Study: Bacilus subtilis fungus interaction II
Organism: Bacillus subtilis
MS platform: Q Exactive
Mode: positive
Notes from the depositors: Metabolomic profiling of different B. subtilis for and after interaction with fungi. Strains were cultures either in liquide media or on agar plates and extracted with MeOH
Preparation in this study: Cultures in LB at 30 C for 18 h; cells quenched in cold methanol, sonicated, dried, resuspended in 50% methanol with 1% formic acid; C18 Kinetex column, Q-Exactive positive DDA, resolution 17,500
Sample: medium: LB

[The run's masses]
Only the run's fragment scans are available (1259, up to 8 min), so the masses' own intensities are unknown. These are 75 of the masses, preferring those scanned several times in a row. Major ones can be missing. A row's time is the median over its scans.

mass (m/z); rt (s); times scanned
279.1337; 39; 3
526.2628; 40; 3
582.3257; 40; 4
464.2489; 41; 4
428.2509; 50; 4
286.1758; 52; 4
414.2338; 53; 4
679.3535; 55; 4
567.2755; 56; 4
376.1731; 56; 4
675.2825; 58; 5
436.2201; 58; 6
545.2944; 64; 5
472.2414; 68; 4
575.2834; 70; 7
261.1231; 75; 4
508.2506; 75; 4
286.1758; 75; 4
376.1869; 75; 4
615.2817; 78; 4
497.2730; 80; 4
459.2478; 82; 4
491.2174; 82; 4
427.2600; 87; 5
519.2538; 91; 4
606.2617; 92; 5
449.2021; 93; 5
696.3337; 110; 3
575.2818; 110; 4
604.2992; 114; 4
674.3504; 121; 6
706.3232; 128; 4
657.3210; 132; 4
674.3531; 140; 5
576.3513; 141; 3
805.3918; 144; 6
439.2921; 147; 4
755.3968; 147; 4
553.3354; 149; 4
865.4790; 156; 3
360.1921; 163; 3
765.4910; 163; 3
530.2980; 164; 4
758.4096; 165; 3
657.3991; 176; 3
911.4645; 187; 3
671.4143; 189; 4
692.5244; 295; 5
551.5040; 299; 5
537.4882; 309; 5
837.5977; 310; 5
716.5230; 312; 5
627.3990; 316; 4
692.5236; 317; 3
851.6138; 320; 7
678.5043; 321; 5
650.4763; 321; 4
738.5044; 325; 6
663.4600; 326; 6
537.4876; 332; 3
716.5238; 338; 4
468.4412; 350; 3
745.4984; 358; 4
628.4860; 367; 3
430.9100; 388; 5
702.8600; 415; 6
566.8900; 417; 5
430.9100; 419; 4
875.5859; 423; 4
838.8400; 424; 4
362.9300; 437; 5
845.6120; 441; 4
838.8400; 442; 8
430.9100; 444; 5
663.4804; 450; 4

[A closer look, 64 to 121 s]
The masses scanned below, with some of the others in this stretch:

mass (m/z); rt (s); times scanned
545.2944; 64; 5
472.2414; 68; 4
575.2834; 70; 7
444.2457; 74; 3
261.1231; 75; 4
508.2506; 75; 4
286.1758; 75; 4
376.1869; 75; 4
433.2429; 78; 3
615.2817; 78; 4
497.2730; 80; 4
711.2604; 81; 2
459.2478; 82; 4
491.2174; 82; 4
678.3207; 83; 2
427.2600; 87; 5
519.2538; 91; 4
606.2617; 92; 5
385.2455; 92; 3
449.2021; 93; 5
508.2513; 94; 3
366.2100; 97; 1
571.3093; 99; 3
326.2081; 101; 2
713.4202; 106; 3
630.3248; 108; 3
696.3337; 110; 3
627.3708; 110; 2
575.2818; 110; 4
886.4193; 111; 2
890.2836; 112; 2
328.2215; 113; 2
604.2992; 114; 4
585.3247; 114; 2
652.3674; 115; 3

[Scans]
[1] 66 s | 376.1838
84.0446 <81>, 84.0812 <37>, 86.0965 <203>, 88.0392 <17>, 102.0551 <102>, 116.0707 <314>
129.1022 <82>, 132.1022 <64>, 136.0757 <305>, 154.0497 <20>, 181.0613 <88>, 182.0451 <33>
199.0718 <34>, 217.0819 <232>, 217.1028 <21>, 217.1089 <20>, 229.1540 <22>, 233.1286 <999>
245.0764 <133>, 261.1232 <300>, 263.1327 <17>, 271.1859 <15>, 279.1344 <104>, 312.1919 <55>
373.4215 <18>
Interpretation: Tentatively Pro-Tyr-Pro, O=C(NC(Cc1ccc(O)cc1)C(=O)N1CCCC1C(=O)O)C1CCCN1 or a related isomer (C19H25N3O5, [M+H]+). Confidence 0.68.
Fragment ions:
- 279.1344 C14H19N2O4+ loss of C5H7NO
- 261.1232 C14H17N2O3+
- 233.1286 C13H17N2O2+
- 217.0819 C8H13N2O5+
- 181.0613 C8H9N2O3+
- 136.0757 C8H10NO+
- 132.1022 C6H14NO2+
- 129.1022 C6H13N2O+
- 116.0707 C5H10NO2+
- 102.0551 C4H8NO2+
- 86.0965 C5H12N+
- 84.0446 C4H6NO+

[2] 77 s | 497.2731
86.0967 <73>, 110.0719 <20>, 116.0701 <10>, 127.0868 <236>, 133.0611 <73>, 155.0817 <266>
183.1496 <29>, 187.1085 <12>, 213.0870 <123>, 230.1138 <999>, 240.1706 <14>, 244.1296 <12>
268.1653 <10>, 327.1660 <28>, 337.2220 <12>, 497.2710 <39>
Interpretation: Tentatively CCC(C)C(NC(=O)C1CCCN1C(=O)CN)C(=O)N1CCCC1C(=O)NC(CC(N)=O)C(=O)O or a related isomer (C22H36N6O7, [M+H]+). Confidence 0.52. Likely class: Polypeptides.
Fragment ions:
- 497.2710 precursor
- 230.1138 C9H16N3O4+
- 155.0817 C7H11N2O2+
- 133.0611 C4H9N2O3+
- 127.0868 C6H11N2O+
- 86.0967 C5H12N+

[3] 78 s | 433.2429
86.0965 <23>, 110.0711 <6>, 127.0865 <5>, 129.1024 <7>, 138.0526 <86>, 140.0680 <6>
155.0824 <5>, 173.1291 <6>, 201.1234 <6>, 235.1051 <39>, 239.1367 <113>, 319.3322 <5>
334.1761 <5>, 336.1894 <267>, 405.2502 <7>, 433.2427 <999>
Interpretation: Tentatively CC(C)C(N)C(=O)NC(C(=O)N1CCCC1C(=O)N1CCCC1C(=O)O)C(C)C or a related isomer (C20H34N4O5, [M+Na]+). Confidence 0.67. Likely class: Polypeptides.
Fragment ions:
- 433.2427 precursor
- 86.0965 C5H12N+

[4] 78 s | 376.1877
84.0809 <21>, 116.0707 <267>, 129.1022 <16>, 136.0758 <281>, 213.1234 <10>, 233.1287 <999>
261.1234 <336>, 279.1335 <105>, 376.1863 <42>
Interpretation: Likely Pro-Tyr-Pro, O=C(NC(Cc1ccc(O)cc1)C(=O)N1CCCC1C(=O)O)C1CCCN1 or a close isomer (C19H25N3O5, [M+H]+). Confidence 0.73.
Fragment ions:
- 376.1863 precursor
- 279.1335 C14H19N2O4+ loss of C5H7NO
- 261.1234 C14H17N2O3+
- 233.1287 C13H17N2O2+
- 136.0758 C8H10NO+
- 116.0707 C5H10NO2+

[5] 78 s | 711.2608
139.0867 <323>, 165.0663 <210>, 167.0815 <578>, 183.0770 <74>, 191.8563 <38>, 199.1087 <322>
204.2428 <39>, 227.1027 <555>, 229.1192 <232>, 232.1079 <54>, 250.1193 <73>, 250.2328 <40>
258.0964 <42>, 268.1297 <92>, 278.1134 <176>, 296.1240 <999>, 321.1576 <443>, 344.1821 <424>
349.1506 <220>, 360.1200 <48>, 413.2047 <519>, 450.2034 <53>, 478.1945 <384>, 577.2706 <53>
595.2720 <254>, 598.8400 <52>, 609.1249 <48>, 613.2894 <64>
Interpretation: Candidate ion formulas, none certain: C32H43N2O16+, score 0.10.

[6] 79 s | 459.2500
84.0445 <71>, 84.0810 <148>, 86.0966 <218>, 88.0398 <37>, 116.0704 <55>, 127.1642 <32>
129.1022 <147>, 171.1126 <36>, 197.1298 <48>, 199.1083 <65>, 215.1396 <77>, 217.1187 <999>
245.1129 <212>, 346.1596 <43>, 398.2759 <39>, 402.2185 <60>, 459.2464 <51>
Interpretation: Fragments with one fitting formula: 116.0704 C5H10NO2+, 86.0966 C5H12N+, 84.0810 C5H10N+, 84.0445 C4H6NO+. Often a marker: 86.0966 (leucine or isoleucine immonium); isomers are possible. Candidate ion formulas, none certain: C25H35N2O6+, score 0.20.

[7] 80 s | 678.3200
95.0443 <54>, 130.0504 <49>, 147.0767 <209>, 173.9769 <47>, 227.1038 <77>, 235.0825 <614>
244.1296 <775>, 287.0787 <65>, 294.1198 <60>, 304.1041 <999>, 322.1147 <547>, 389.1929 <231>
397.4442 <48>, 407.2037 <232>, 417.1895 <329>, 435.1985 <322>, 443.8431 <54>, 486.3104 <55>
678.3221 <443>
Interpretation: Best ion formula, uncertain: C29H44N9O10+. Confidence 0.85. Likely class: Polypeptides.
Fragment ions:
- 678.3221 precursor
- 173.9769 C3N3O6+
- 147.0767 C5H11N2O3+
- 130.0504 C5H8NO3+

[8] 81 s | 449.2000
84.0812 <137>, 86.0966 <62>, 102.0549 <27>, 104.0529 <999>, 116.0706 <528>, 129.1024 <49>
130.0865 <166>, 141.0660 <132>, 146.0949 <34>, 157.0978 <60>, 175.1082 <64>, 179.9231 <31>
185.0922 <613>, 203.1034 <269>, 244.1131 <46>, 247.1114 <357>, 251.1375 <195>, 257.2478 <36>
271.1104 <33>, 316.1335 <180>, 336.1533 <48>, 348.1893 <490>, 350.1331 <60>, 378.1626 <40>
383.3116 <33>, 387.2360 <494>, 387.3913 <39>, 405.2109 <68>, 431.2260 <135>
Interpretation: Likely formula C19H30N4O7 ([M+Na]+, ion C19H30N4NaO7+). A better scan would help confirm this. Confidence 0.79.
Structure candidates for C19H30N4O7 [M+Na]+, most likely first:
- CC(C)C(NC(=O)C1CCCN1C(=O)C(NC(=O)C1CCC(=O)N1)C(C)O)C(=O)O (in silico), p=11%
- not listed, p=89%
Fragment ions:
- 405.2109 C18H30N4NaO5+ loss of CO2
- 141.0660 C6H9N2O2+
- 130.0865 C6H12NO2+
- 129.1024 C6H13N2O+
- 116.0706 C5H10NO2+
- 86.0966 C5H12N+
- 84.0812 C5H10N+

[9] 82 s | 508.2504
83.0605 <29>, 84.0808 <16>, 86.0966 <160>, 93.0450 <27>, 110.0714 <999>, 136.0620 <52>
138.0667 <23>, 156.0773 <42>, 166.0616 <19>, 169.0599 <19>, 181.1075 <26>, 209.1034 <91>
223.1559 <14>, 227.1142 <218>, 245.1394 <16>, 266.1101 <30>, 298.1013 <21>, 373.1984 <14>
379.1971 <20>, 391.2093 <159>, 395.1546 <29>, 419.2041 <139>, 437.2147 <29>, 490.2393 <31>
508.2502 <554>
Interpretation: Likely formula C22H33N7O7 ([M+H]+, ion C22H34N7O7+). A better scan would help confirm this. Confidence 0.88.
Structure candidates for C22H33N7O7 [M+H]+, most likely first:
- CCC(C)C(NC(=O)CNC(=O)C1CCC(=O)N1)C(=O)NC(Cc1cnc[nH]1)C(=O)NC(C)C(=O)O (in silico), p=17%
- not listed, p=83%
Fragment ions:
- 508.2502 precursor
- 419.2041 C19H27N6O5+ loss of C3H7NO2
- 391.2093 C18H27N6O4+
- 156.0773 C6H10N3O2+
- 110.0714 C5H8N3+
- 86.0966 C5H12N+

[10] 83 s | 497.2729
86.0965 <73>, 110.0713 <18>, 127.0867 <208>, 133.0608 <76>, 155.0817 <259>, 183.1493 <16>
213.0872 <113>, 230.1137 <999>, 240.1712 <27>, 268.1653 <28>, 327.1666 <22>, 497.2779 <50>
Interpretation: Tentatively CCC(C)C(NC(=O)C1CCCN1C(=O)CN)C(=O)N1CCCC1C(=O)NC(CC(N)=O)C(=O)O or a related isomer (C22H36N6O7, [M+H]+). Confidence 0.52. Likely class: Polypeptides.
Fragment ions:
- 497.2779 precursor
- 230.1137 C9H16N3O4+
- 155.0817 C7H11N2O2+
- 133.0608 C4H9N2O3+
- 127.0867 C6H11N2O+
- 86.0965 C5H12N+

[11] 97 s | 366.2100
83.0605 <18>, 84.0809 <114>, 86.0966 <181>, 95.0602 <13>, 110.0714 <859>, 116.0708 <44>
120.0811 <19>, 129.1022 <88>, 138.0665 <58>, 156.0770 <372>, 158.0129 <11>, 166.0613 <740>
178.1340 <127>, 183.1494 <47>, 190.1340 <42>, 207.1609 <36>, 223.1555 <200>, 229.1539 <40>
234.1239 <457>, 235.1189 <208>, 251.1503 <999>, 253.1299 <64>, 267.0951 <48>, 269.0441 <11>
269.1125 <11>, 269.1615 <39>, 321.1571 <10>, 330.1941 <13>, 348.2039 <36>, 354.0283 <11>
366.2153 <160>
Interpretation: Tentatively CC(C)CC(N)C(=O)NC(Cc1cnc[nH]1)C(=O)N1CCCC1C(=O)O or a related isomer (C17H27N5O4, [M+H]+). Confidence 0.53.
Structure candidates for C17H27N5O4 [M+H]+, most likely first:
- CC(C)CC(N)C(=O)NC(Cc1cnc[nH]1)C(=O)N1CCCC1C(=O)O, p=39%
- CCC(C)C(N)C(=O)NC(Cc1cnc[nH]1)C(=O)N1CCCC1C(=O)O, p=17%
- not listed, p=44%
Fragment ions:
- 366.2153 precursor
- 253.1299 C11H17N4O3+
- 251.1503 C12H19N4O2+
- 235.1189 C11H15N4O2+
- 234.1239 C12H16N3O2+
- 223.1555 C11H19N4O+
- 190.1340 C11H16N3+
- 183.1494 C10H19N2O+
- 178.1340 C10H16N3+
- 166.0613 C7H8N3O2+
- 156.0770 C6H10N3O2+
- 138.0665 C6H8N3O+
- 129.1022 C6H13N2O+
- 116.0708 C5H10NO2+
- 110.0714 C5H8N3+
- 86.0966 C5H12N+
- 84.0809 C5H10N+

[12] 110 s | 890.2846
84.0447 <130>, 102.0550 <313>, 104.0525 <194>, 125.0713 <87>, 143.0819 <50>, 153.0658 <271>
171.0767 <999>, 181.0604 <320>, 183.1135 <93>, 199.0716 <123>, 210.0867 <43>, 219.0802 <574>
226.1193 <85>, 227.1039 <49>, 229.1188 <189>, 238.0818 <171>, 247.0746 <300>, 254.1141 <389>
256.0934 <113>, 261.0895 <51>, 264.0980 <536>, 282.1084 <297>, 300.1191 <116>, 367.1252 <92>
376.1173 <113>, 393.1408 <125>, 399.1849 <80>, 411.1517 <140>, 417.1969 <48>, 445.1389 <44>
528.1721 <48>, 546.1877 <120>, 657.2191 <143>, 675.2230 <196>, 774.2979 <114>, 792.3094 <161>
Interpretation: Losses from the precursor: H3PO4 to 792.3094. Fragments with one fitting formula: 102.0550 C4H8NO2+, 84.0447 C4H6NO+.

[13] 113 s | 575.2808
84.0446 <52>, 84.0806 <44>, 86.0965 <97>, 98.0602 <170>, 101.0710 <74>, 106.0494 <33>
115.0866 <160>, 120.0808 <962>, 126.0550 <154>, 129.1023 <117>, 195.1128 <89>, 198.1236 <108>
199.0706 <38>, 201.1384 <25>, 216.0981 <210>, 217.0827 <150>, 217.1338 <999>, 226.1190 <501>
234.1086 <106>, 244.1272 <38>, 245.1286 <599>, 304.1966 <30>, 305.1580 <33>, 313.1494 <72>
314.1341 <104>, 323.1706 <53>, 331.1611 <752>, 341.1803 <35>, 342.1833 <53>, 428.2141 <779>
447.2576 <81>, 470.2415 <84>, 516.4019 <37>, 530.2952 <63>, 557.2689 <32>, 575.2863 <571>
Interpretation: Likely NC(=O)CCC(NC(=O)C1CCCN1C(=O)C1CCCN1C(=O)C(N)Cc1ccccc1)C(=O)NC(CO)C(=O)O or a close isomer (C27H38N6O8, [M+H]+). Confidence 0.75. Likely class: Polypeptides.
Fragment ions:
- 575.2863 precursor
- 470.2415 C24H32N5O5+
- 428.2141 C18H30N5O7+
- 331.1611 C13H23N4O6+
- 245.1286 C14H17N2O2+
- 234.1086 C8H16N3O5+
- 226.1190 C10H16N3O3+
- 217.1338 C13H17N2O+
- 216.0981 C8H14N3O4+
- 198.1236 C9H16N3O2+
- 195.1128 C10H15N2O2+
- 129.1023 C6H13N2O+
- 126.0550 C6H8NO2+
- 120.0808 C8H10N+
- 115.0866 C5H11N2O+
- 101.0710 C4H9N2O+
- 98.0602 C5H8NO+
- 86.0965 C5H12N+
- 84.0806 C5H10N+
- 84.0446 C4H6NO+

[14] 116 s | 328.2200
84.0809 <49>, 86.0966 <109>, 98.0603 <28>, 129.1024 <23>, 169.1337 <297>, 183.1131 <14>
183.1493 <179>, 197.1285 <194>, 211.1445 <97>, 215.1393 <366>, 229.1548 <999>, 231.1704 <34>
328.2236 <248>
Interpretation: Likely formula C16H29N3O4 ([M+H]+, ion C16H30N3O4+). Confidence 0.76.
Structure candidates for C16H29N3O4 [M+H]+, most likely first:
- Diprotin B, CC(C)CC(NC(=O)C1CCCN1C(=O)C(N)C(C)C)C(=O)O, p=9%
- CCC(C)C(NC(=O)C1CCCN1C(=O)C(N)C(C)C)C(=O)O, p=5%
- not listed, p=86%
Fragment ions:
- 328.2236 precursor
- 229.1548 C11H21N2O3+ loss of C5H9NO
- 215.1393 C10H19N2O3+
- 211.1445 C11H19N2O2+
- 197.1285 C10H17N2O2+
- 183.1493 C10H19N2O+
- 169.1337 C9H17N2O+
- 86.0966 C5H12N+
- 84.0809 C5H10N+

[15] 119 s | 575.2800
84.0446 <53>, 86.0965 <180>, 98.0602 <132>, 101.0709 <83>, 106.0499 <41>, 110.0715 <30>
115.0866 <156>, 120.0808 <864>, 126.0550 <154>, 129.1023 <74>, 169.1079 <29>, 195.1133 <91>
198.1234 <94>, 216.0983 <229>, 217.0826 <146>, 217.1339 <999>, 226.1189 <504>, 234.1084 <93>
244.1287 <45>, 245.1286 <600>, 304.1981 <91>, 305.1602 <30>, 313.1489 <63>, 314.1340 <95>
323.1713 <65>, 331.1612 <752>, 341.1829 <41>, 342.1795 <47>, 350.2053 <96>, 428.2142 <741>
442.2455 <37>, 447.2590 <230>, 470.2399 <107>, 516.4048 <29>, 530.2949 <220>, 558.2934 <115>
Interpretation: Likely NC(=O)CCC(NC(=O)C1CCCN1C(=O)C1CCCN1C(=O)C(N)Cc1ccccc1)C(=O)NC(CO)C(=O)O or a close isomer (C27H38N6O8, [M+H]+). Confidence 0.74. Likely class: Polypeptides.
Fragment ions:
- 470.2399 C24H32N5O5+
- 428.2142 C18H30N5O7+
- 341.1829 C15H25N4O5+
- 331.1612 C13H23N4O6+
- 304.1981 C12H26N5O4+
- 245.1286 C14H17N2O2+
- 244.1287 C10H18N3O4+
- 234.1084 C8H16N3O5+
- 226.1189 C10H16N3O3+
- 217.1339 C13H17N2O+
- 216.0983 C8H14N3O4+
- 198.1234 C9H16N3O2+
- 195.1133 C10H15N2O2+
- 129.1023 C6H13N2O+
- 126.0550 C6H8NO2+
- 120.0808 C8H10N+
- 115.0866 C5H11N2O+
- 106.0499 C3H8NO3+
- 101.0709 C4H9N2O+
- 98.0602 C5H8NO+
- 86.0965 C5H12N+
- 84.0446 C4H6NO+

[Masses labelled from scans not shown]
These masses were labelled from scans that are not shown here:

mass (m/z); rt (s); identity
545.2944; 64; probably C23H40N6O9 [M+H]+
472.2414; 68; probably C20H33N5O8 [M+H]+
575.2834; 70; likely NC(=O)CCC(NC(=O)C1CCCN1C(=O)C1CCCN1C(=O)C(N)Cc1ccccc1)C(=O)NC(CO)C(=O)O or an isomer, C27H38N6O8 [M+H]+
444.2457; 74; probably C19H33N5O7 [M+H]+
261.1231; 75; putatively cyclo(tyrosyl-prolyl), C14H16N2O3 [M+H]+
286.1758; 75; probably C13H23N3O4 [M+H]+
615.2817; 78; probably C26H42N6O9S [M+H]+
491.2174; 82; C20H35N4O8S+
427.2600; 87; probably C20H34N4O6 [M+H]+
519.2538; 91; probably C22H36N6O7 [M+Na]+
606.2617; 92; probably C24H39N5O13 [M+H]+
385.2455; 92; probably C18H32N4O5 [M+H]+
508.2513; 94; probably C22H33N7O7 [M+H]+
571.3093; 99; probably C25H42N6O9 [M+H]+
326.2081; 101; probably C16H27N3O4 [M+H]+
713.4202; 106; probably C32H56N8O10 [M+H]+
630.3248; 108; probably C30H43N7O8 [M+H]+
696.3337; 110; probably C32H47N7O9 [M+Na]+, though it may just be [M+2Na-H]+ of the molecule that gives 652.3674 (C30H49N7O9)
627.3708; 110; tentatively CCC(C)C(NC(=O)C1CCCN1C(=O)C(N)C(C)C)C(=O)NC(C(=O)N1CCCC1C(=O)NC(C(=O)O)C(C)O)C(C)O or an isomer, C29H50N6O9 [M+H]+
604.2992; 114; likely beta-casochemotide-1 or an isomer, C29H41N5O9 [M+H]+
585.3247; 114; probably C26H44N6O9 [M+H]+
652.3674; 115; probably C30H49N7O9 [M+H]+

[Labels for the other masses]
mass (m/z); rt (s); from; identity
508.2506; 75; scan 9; probably C22H33N7O7 [M+H]+
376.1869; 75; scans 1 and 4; likely Pro-Tyr-Pro or an isomer, C19H25N3O5 [M+H]+
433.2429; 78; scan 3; tentatively CC(C)C(N)C(=O)NC(C(=O)N1CCCC1C(=O)N1CCCC1C(=O)O)C(C)C or an isomer, C20H34N4O5 [M+Na]+
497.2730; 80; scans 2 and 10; tentatively CCC(C)C(NC(=O)C1CCCN1C(=O)CN)C(=O)N1CCCC1C(=O)NC(CC(N)=O)C(=O)O or an isomer, C22H36N6O7 [M+H]+
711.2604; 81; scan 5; unknown
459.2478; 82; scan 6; unknown
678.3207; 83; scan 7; tentatively C29H44N9O10+
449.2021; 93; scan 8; probably C19H30N4O7 [M+Na]+
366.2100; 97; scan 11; tentatively CC(C)CC(N)C(=O)NC(Cc1cnc[nH]1)C(=O)N1CCCC1C(=O)O or an isomer, C17H27N5O4 [M+H]+
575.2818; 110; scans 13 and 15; likely NC(=O)CCC(NC(=O)C1CCCN1C(=O)C1CCCN1C(=O)C(N)Cc1ccccc1)C(=O)NC(CO)C(=O)O or an isomer, C27H38N6O8 [M+H]+
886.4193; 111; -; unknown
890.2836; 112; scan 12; unknown
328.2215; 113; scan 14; probably C16H29N3O4 [M+H]+